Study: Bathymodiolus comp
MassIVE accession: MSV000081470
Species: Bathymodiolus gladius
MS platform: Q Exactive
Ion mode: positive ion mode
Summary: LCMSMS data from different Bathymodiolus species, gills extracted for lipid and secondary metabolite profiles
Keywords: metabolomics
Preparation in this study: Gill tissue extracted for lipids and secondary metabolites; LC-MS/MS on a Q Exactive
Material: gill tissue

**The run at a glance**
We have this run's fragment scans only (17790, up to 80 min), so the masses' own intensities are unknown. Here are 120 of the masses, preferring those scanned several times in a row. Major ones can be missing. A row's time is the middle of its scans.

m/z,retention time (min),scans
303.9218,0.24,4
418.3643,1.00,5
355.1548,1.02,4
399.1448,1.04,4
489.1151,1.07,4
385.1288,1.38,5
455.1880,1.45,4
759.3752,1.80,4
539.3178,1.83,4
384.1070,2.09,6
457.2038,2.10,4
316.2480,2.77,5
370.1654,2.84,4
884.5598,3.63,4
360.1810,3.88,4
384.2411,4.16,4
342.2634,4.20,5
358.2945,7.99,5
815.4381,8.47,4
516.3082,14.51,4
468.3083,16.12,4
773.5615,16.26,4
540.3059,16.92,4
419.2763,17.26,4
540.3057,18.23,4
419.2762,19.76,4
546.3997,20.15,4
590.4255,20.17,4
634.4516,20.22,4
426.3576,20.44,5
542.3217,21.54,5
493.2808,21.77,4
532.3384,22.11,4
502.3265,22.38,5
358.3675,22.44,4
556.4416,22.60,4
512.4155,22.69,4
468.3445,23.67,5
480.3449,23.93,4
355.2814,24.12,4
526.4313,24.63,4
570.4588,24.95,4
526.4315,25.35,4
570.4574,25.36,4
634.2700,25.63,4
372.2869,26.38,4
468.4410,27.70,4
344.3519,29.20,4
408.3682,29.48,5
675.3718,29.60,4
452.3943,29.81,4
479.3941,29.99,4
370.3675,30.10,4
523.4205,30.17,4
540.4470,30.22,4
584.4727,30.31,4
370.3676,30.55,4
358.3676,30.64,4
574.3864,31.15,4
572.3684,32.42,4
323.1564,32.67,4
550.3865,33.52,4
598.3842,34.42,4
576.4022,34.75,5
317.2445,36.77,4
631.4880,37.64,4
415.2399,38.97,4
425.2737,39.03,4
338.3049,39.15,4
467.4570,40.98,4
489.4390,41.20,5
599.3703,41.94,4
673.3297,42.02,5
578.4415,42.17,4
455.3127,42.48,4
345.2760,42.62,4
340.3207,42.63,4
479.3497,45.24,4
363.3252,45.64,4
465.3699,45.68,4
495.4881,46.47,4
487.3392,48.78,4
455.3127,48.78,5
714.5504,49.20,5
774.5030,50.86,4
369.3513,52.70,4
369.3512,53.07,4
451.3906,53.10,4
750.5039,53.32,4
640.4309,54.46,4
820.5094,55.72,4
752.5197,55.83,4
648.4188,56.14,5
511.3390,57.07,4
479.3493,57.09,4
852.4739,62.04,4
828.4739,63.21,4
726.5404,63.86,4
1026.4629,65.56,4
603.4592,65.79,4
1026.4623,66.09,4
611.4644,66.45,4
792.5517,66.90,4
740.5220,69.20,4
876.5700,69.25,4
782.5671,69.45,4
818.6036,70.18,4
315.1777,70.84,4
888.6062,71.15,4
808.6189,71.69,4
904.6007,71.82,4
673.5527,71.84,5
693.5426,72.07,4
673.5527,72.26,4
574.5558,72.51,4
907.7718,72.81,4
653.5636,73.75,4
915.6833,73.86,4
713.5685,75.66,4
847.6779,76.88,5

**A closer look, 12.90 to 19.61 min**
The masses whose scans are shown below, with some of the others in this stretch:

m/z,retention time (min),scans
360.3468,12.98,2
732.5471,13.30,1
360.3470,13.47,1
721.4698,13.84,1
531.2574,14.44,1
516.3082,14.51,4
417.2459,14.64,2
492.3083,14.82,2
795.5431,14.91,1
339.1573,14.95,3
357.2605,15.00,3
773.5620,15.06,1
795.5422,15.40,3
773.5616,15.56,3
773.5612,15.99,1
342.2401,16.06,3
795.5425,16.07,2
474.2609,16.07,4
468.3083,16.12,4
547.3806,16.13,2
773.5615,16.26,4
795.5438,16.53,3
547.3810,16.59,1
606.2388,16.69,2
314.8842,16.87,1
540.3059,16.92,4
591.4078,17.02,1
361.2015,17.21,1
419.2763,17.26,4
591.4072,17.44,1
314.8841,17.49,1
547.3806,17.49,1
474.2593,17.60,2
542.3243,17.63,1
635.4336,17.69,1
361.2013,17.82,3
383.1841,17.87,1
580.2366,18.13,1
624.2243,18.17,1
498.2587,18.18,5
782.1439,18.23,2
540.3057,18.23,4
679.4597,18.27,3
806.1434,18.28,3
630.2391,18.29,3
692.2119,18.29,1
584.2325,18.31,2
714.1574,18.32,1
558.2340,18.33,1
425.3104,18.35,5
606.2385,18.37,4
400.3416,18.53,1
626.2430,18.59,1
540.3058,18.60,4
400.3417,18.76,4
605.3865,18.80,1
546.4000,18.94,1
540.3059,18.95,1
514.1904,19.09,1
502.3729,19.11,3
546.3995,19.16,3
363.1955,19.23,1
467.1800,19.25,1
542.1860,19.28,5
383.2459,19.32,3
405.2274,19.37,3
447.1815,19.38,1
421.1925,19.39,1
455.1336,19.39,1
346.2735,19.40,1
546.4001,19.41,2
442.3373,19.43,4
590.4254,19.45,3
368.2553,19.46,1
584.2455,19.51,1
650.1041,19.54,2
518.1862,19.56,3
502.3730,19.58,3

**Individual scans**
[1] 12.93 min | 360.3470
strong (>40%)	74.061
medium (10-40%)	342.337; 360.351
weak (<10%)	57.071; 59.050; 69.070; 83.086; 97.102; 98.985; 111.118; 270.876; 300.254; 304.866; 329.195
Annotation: C21H46NO3+; most likely C21H45NO3 as [M+H]+. No structure assigned.
Peaks: m/z 57.071 C4H9+ | m/z 59.050 C3H7O+ | m/z 69.070 C5H9+ | m/z 74.061 C3H8NO+ | m/z 83.086 C6H11+ | m/z 97.102 C7H13+ | m/z 111.118 C8H15+ | m/z 342.337 C21H44NO2+ | m/z 360.351 precursor

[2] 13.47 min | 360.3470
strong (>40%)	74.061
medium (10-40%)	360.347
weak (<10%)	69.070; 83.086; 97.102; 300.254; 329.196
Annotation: C21H46NO3+; most likely C21H45NO3 as [M+H]+. No structure assigned.
Peaks: m/z 69.070 C5H9+ | m/z 74.061 C3H8NO+ | m/z 83.086 C6H11+ | m/z 97.102 C7H13+ | m/z 360.347 precursor

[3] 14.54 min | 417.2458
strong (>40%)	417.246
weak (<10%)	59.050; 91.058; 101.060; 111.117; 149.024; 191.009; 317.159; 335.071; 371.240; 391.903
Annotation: Precursor ion composition C25H37O3S+; no structure assigned.
Peaks: m/z 59.050 C3H7O+ | m/z 91.058 C4H11S+ | m/z 101.060 C5H9O2+ | m/z 111.117 C8H15+ | m/z 149.024 C8H5O3+ | m/z 317.159 C19H25O2S+ | m/z 371.240 C24H35OS+ | m/z 417.246 precursor

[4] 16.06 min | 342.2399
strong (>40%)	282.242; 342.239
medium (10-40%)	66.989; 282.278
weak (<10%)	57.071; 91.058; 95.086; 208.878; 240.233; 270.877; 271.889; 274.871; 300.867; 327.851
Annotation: Small ions: 95.086 C7H11+, 57.071 C4H9+. Formula: undetermined. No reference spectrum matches.

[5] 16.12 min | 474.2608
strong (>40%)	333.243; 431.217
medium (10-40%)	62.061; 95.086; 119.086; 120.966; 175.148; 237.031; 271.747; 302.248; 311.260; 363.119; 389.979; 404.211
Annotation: Likely the lipid LPE 16:1 (C21H42NO7P, [M+Na]+). Another ion of the same compound would help confirm this.
Peaks: m/z 62.061 C2H8NO+ | m/z 95.086 C7H11+ | m/z 119.086 C9H11+ | m/z 175.148 C13H19+ | m/z 302.248 C20H32NO+ | m/z 431.217 C19H37NaO7P+

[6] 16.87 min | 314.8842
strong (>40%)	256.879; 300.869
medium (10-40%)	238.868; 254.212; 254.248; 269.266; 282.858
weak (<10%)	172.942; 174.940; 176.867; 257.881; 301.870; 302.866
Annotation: Likely inorganic or metal-containing ion.

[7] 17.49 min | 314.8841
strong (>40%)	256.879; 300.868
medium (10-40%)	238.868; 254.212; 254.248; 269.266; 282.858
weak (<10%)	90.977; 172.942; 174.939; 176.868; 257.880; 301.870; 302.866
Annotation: Likely inorganic or metal-containing ion.

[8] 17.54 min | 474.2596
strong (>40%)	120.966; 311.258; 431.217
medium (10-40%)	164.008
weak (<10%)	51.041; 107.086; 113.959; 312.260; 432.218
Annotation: C21H42NNaO7P+; most likely C21H42NO7P as [M+Na]+. No structure assigned.
Peaks: m/z 107.086 C8H11+ | m/z 164.008 C2H8NNaO4P+ | m/z 311.258 C19H35O3+ | m/z 431.217 C19H37NaO7P+

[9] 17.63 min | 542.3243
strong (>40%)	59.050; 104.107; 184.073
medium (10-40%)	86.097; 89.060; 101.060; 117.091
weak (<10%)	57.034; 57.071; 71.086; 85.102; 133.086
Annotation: LPC 20:5, C28H48NO7P, [M+H]+; lysophosphatidylcholine by its class-specific fragments. The chain is known only by its carbons and double bonds.
Peaks: m/z 57.034 C3H5O+ | m/z 57.071 C4H9+ | m/z 59.050 C3H7O+ | m/z 71.086 C5H11+ | m/z 85.102 C6H13+ | m/z 86.097 C5H12N+ | m/z 101.060 C5H9O2+ | m/z 104.107 C5H14NO+ | m/z 117.091 C6H13O2+ | m/z 184.073 C5H15NO4P+

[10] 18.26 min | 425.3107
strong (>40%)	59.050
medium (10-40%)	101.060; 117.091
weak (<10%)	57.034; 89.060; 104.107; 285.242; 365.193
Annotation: Likely PPG (7), CC(O)COC(C)COC(C)COC(C)COC(C)COC(C)COC(C)CO (C21H44O8, [M+H]+). Likely class: Organooxygen compounds.
Peaks: m/z 57.034 C3H5O+ | m/z 59.050 C3H7O+ | m/z 89.060 C4H9O2+ from *COC(C)CO | m/z 101.060 C5H9O2+ | m/z 117.091 C6H13O2+
Ranked candidates for C21H44O8 [M+H]+: PPG (7), CC(O)COC(C)COC(C)COC(C)COC(C)COC(C)COC(C)CO 0.71 | not listed 0.29

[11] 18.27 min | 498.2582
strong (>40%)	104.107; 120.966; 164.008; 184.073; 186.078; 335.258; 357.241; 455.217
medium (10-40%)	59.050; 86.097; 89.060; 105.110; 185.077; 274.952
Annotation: The ion is C23H42NNaO7P+.
Peaks: m/z 59.050 C3H7O+ | m/z 86.097 C5H12N+ | m/z 89.060 C4H9O2+ | m/z 104.107 C5H14NO+ | m/z 164.008 C2H8NNaO4P+ | m/z 335.258 C19H36NaO3+ | m/z 357.241 C21H34NaO3+ | m/z 455.217 C21H37NaO7P+

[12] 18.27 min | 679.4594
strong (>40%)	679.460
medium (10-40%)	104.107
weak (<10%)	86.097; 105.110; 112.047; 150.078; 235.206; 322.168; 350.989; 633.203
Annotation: Small ions: 150.078 C6H8N5+, 104.107 C5H14NO+, 86.097 C5H12N+. Formula: undetermined. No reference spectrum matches.

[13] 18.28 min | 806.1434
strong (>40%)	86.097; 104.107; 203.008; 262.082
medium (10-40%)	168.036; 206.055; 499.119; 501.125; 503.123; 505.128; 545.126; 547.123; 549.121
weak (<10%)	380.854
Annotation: Small ions: 104.107 C5H14NO+, 86.097 C5H12N+. Formula: undetermined. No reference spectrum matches.

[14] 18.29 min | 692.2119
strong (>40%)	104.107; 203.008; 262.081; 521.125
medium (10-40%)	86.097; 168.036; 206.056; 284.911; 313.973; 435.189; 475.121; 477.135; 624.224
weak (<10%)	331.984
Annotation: Small ions: 104.107 C5H14NO+, 86.097 C5H12N+. Formula: undetermined. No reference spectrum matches.

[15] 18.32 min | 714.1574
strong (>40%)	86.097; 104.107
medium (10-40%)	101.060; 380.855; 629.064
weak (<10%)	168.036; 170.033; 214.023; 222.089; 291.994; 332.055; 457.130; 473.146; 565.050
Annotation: Small ions: 104.107 C5H14NO+, 101.060 C5H9O2+, 86.097 C5H12N+. Formula: undetermined. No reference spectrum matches.

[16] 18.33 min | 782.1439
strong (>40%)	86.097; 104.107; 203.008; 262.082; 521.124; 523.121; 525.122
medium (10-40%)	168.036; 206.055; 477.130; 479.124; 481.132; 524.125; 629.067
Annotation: Small ions: 104.107 C5H14NO+, 86.097 C5H12N+. Formula: undetermined. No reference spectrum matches.

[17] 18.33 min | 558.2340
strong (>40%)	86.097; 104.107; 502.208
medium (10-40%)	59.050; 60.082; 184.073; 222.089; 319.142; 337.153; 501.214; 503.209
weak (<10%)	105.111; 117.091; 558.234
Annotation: Small ions: 117.091 C6H13O2+, 104.107 C5H14NO+, 86.097 C5H12N+. Formula: undetermined. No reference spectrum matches.

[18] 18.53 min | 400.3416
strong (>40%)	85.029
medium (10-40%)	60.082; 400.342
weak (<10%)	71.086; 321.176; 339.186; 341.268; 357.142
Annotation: The ion is C23H46NO4+.
Peaks: m/z 60.082 C3H10N+ | m/z 71.086 C5H11+ | m/z 85.029 C4H5O2+ | m/z 341.268 C20H37O4+ | m/z 400.342 precursor

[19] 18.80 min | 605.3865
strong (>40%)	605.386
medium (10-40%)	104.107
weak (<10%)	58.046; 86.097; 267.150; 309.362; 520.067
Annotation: Small ions: 104.107 C5H14NO+, 86.097 C5H12N+. Tentative formulas, best first: C38H54ClN2O2+, score 0.33. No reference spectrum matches.

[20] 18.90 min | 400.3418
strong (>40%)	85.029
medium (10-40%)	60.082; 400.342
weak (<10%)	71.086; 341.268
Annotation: The ion is C23H46NO4+.
Peaks: m/z 60.082 C3H10N+ | m/z 71.086 C5H11+ | m/z 85.029 C4H5O2+ | m/z 400.342 precursor

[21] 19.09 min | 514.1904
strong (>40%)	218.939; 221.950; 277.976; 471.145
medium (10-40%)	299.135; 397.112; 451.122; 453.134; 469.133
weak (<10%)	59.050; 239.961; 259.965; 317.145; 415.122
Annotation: Neutral losses: C2H7N to 469.133. Small ions: 59.050 C3H7O+. Formula: undetermined. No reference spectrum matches.

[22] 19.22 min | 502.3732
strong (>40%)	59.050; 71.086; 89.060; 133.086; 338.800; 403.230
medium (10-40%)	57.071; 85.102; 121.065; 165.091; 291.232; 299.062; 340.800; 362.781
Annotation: C27H52NO7+; most likely C27H48O7 as [M+NH4]+. No structure assigned.
Peaks: m/z 57.071 C4H9+ | m/z 59.050 C3H7O+ | m/z 71.086 C5H11+ | m/z 85.102 C6H13+ | m/z 121.065 C8H9O+ | m/z 165.091 C10H13O2+
Ranked candidates for C27H48O7 [M+NH4]+: CCCCCCCCCc1ccc(OCCOCCOCCOCCOCCOCCO)cc1 0.43 | CCCCCCC(C)(C)c1ccc(OCCOCCOCCOCCOCCOCCO)cc1 0.05 | CCCCCCCCCc1ccccc1OCCOCCOCCOCCOCCOCCO 0.05 | not listed 0.47

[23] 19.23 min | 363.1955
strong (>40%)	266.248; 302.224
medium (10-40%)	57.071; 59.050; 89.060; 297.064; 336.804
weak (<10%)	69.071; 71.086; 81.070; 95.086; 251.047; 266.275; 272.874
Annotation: Small ions: 95.086 C7H11+, 89.060 C4H9O2+, 69.071 C5H9+. Formula: undetermined. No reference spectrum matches.

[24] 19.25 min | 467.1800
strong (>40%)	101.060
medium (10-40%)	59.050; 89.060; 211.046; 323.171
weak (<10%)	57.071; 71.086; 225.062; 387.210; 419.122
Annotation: Small ions: 101.060 C5H9O2+, 89.060 C4H9O2+. Tentative formulas, best first: C17H31N4O9S+, score 0.08. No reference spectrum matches.

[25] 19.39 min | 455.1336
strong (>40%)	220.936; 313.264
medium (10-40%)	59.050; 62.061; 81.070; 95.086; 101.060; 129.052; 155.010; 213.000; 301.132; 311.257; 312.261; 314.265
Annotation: Small ions: 101.060 C5H9O2+, 95.086 C7H11+, 81.070 C6H9+. Formula: undetermined. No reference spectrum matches.

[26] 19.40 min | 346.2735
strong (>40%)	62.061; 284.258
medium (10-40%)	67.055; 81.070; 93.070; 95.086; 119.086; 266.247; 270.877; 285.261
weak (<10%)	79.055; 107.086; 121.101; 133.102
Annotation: Level 3: NAE 20:5 | C22H35NO2 | [M+H]+. Double-bond position and branching are not determined.
Peaks: m/z 62.061 C2H8NO+ | m/z 67.055 C5H7+ | m/z 79.055 C6H7+ | m/z 81.070 C6H9+ | m/z 93.070 C7H9+ | m/z 95.086 C7H11+ | m/z 107.086 C8H11+ | m/z 119.086 C9H11+ | m/z 121.101 C9H13+ | m/z 133.102 C10H13+

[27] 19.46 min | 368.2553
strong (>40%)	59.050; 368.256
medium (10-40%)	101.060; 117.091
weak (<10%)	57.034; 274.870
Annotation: Elutes with scan 26, and the two masses fit one molecule, C22H35NO2, as [M+H]+ there and [M+Na]+ here. Likely the lipid NAE 20:5 (C22H35NO2, [M+Na]+). Another ion of the same compound would help confirm this.
Peaks: m/z 57.034 C3H5O+ | m/z 59.050 C3H7O+ | m/z 101.060 C5H9O2+ | m/z 117.091 C6H13O2+ | m/z 368.256 precursor

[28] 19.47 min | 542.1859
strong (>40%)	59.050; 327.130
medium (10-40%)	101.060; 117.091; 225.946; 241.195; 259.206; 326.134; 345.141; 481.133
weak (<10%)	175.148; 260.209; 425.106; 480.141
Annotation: Small ions: 117.091 C6H13O2+, 101.060 C5H9O2+. Formula: undetermined. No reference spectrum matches.

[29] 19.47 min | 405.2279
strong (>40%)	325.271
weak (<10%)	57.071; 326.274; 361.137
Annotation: C18H38NaO6S+; most likely C18H38O6S as [M+Na]+. No structure assigned.

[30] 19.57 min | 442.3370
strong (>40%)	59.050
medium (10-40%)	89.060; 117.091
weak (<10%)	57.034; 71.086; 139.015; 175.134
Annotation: Likely PPG (7), CC(O)COC(C)COC(C)COC(C)COC(C)COC(C)COC(C)CO (C21H44O8, [M+NH4]+). Likely class: Organooxygen compounds.
Peaks: m/z 57.034 C3H5O+ | m/z 59.050 C3H7O+ | m/z 71.086 C5H11+ | m/z 89.060 C4H9O2+ from *COC(C)CO | m/z 117.091 C6H13O2+ | m/z 175.134 C9H19O3+
Ranked candidates for C21H44O8 [M+NH4]+: PPG (7), CC(O)COC(C)COC(C)COC(C)COC(C)COC(C)COC(C)CO 0.82 | CC(O)COCC(C)OCC(C)OCC(C)OCC(C)OCC(C)OCC(C)O 0.03 | not listed 0.15

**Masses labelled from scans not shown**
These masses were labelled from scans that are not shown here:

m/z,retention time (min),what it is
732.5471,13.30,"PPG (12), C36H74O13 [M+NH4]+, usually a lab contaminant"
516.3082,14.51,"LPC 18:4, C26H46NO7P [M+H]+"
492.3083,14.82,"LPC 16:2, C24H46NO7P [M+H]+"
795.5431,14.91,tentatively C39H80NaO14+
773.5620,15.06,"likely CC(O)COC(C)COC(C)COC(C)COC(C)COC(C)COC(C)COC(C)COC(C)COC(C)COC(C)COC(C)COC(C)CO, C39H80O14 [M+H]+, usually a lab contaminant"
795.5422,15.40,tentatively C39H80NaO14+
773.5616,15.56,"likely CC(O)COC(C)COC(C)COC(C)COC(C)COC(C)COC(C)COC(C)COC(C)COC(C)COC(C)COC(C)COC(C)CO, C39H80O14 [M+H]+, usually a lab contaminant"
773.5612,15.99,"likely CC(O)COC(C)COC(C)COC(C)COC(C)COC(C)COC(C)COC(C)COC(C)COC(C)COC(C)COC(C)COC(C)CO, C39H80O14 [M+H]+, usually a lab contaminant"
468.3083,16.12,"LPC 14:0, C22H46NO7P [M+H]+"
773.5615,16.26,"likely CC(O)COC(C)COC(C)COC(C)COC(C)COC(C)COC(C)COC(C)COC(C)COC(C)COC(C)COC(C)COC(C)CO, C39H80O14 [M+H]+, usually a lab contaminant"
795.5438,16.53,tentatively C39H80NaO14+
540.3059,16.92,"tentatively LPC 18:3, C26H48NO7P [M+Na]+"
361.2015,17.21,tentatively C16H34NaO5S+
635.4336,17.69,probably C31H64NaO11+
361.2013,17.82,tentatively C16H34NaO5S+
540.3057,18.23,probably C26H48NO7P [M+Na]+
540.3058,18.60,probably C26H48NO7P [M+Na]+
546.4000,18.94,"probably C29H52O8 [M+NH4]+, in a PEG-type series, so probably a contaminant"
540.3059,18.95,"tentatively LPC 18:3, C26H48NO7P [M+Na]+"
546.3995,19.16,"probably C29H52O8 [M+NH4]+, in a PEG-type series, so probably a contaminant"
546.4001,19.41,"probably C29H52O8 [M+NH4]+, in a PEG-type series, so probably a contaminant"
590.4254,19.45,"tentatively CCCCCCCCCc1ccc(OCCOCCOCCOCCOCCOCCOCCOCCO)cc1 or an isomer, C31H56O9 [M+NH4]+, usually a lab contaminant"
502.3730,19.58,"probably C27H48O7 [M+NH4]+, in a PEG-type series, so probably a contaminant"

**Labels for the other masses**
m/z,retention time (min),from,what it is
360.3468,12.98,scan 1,probably C21H45NO3 [M+H]+
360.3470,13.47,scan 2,probably C21H45NO3 [M+H]+
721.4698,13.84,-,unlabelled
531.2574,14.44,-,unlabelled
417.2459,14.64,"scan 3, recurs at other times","C25H37O3S+ (perhaps background, or a peak's tail)"
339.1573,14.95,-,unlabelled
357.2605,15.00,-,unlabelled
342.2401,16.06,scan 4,unlabelled
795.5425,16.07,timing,"probably [M+Na]+ of the molecule that gives 773.5612 (C39H80O14), usually a lab contaminant"
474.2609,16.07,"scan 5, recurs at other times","likely LPE 16:1, C21H42NO7P [M+Na]+ (perhaps background, or a peak's tail)"
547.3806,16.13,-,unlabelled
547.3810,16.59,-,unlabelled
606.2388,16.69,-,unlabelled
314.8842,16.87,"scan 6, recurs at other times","probably an inorganic or metal-containing ion (perhaps background, or a peak's tail)"
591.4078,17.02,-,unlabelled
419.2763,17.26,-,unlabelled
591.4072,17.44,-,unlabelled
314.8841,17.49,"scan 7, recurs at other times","probably an inorganic or metal-containing ion (perhaps background, or a peak's tail)"
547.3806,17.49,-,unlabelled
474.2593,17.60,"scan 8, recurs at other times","probably C21H42NO7P [M+Na]+ (perhaps background, or a peak's tail)"
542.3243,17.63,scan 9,"LPC 20:5, C28H48NO7P [M+H]+"
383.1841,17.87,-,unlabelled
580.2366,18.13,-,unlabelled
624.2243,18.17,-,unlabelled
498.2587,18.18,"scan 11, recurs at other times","C23H42NNaO7P+ (perhaps background, or a peak's tail)"
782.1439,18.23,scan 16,unlabelled
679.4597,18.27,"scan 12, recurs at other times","unlabelled (perhaps background, or a peak's tail)"
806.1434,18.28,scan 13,unlabelled
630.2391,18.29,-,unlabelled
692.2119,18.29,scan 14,unlabelled
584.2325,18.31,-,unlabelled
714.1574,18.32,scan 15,unlabelled
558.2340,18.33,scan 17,unlabelled
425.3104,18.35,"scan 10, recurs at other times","likely PPG (7), C21H44O8 [M+H]+, usually a lab contaminant (perhaps background, or a peak's tail)"
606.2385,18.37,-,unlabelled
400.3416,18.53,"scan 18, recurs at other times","C23H46NO4+ (perhaps background, or a peak's tail)"
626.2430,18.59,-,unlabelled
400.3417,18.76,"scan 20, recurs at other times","C23H46NO4+ (perhaps background, or a peak's tail)"
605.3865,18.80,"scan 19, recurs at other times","unlabelled (perhaps background, or a peak's tail)"
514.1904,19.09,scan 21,unlabelled
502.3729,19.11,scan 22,"probably C27H48O7 [M+NH4]+, in a PEG-type series, so probably a contaminant"
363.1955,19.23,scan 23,unlabelled
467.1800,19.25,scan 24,unlabelled
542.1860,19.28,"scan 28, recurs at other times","unlabelled (perhaps background, or a peak's tail)"
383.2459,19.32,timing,probably [M+H]+ of the molecule that gives 405.2274 (C18H38O6S)
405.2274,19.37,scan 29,probably C18H38O6S [M+Na]+
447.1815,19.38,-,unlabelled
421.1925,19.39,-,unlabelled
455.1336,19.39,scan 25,unlabelled
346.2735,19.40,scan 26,"NAE 20:5, C22H35NO2 [M+H]+"
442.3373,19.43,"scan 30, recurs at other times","likely PPG (7), C21H44O8 [M+NH4]+, usually a lab contaminant (perhaps background, or a peak's tail)"
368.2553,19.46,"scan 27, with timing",probably [M+Na]+ of the molecule that gives 346.2735 (NAE 20:5)
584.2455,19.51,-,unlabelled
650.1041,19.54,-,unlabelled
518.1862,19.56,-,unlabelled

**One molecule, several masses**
- At 15.99 min, 2 masses probably come from one molecule, likely CC(O)COC(C)COC(C)COC(C)COC(C)COC(C)COC(C)COC(C)COC(C)COC(C)COC(C)COC(C)COC(C)CO (C39H80O14), usually a lab contaminant: 773.5612 [M+H]+ and 795.5425 [M+Na]+.
- At 19.37 min, 2 masses probably come from one molecule, C18H38O6S: 405.2274 [M+Na]+ and 383.2459 [M+H]+.
- At 19.40 min, 2 masses probably come from one molecule, NAE 20:5 (C22H35NO2): 346.2735 [M+H]+ and 368.2553 [M+Na]+.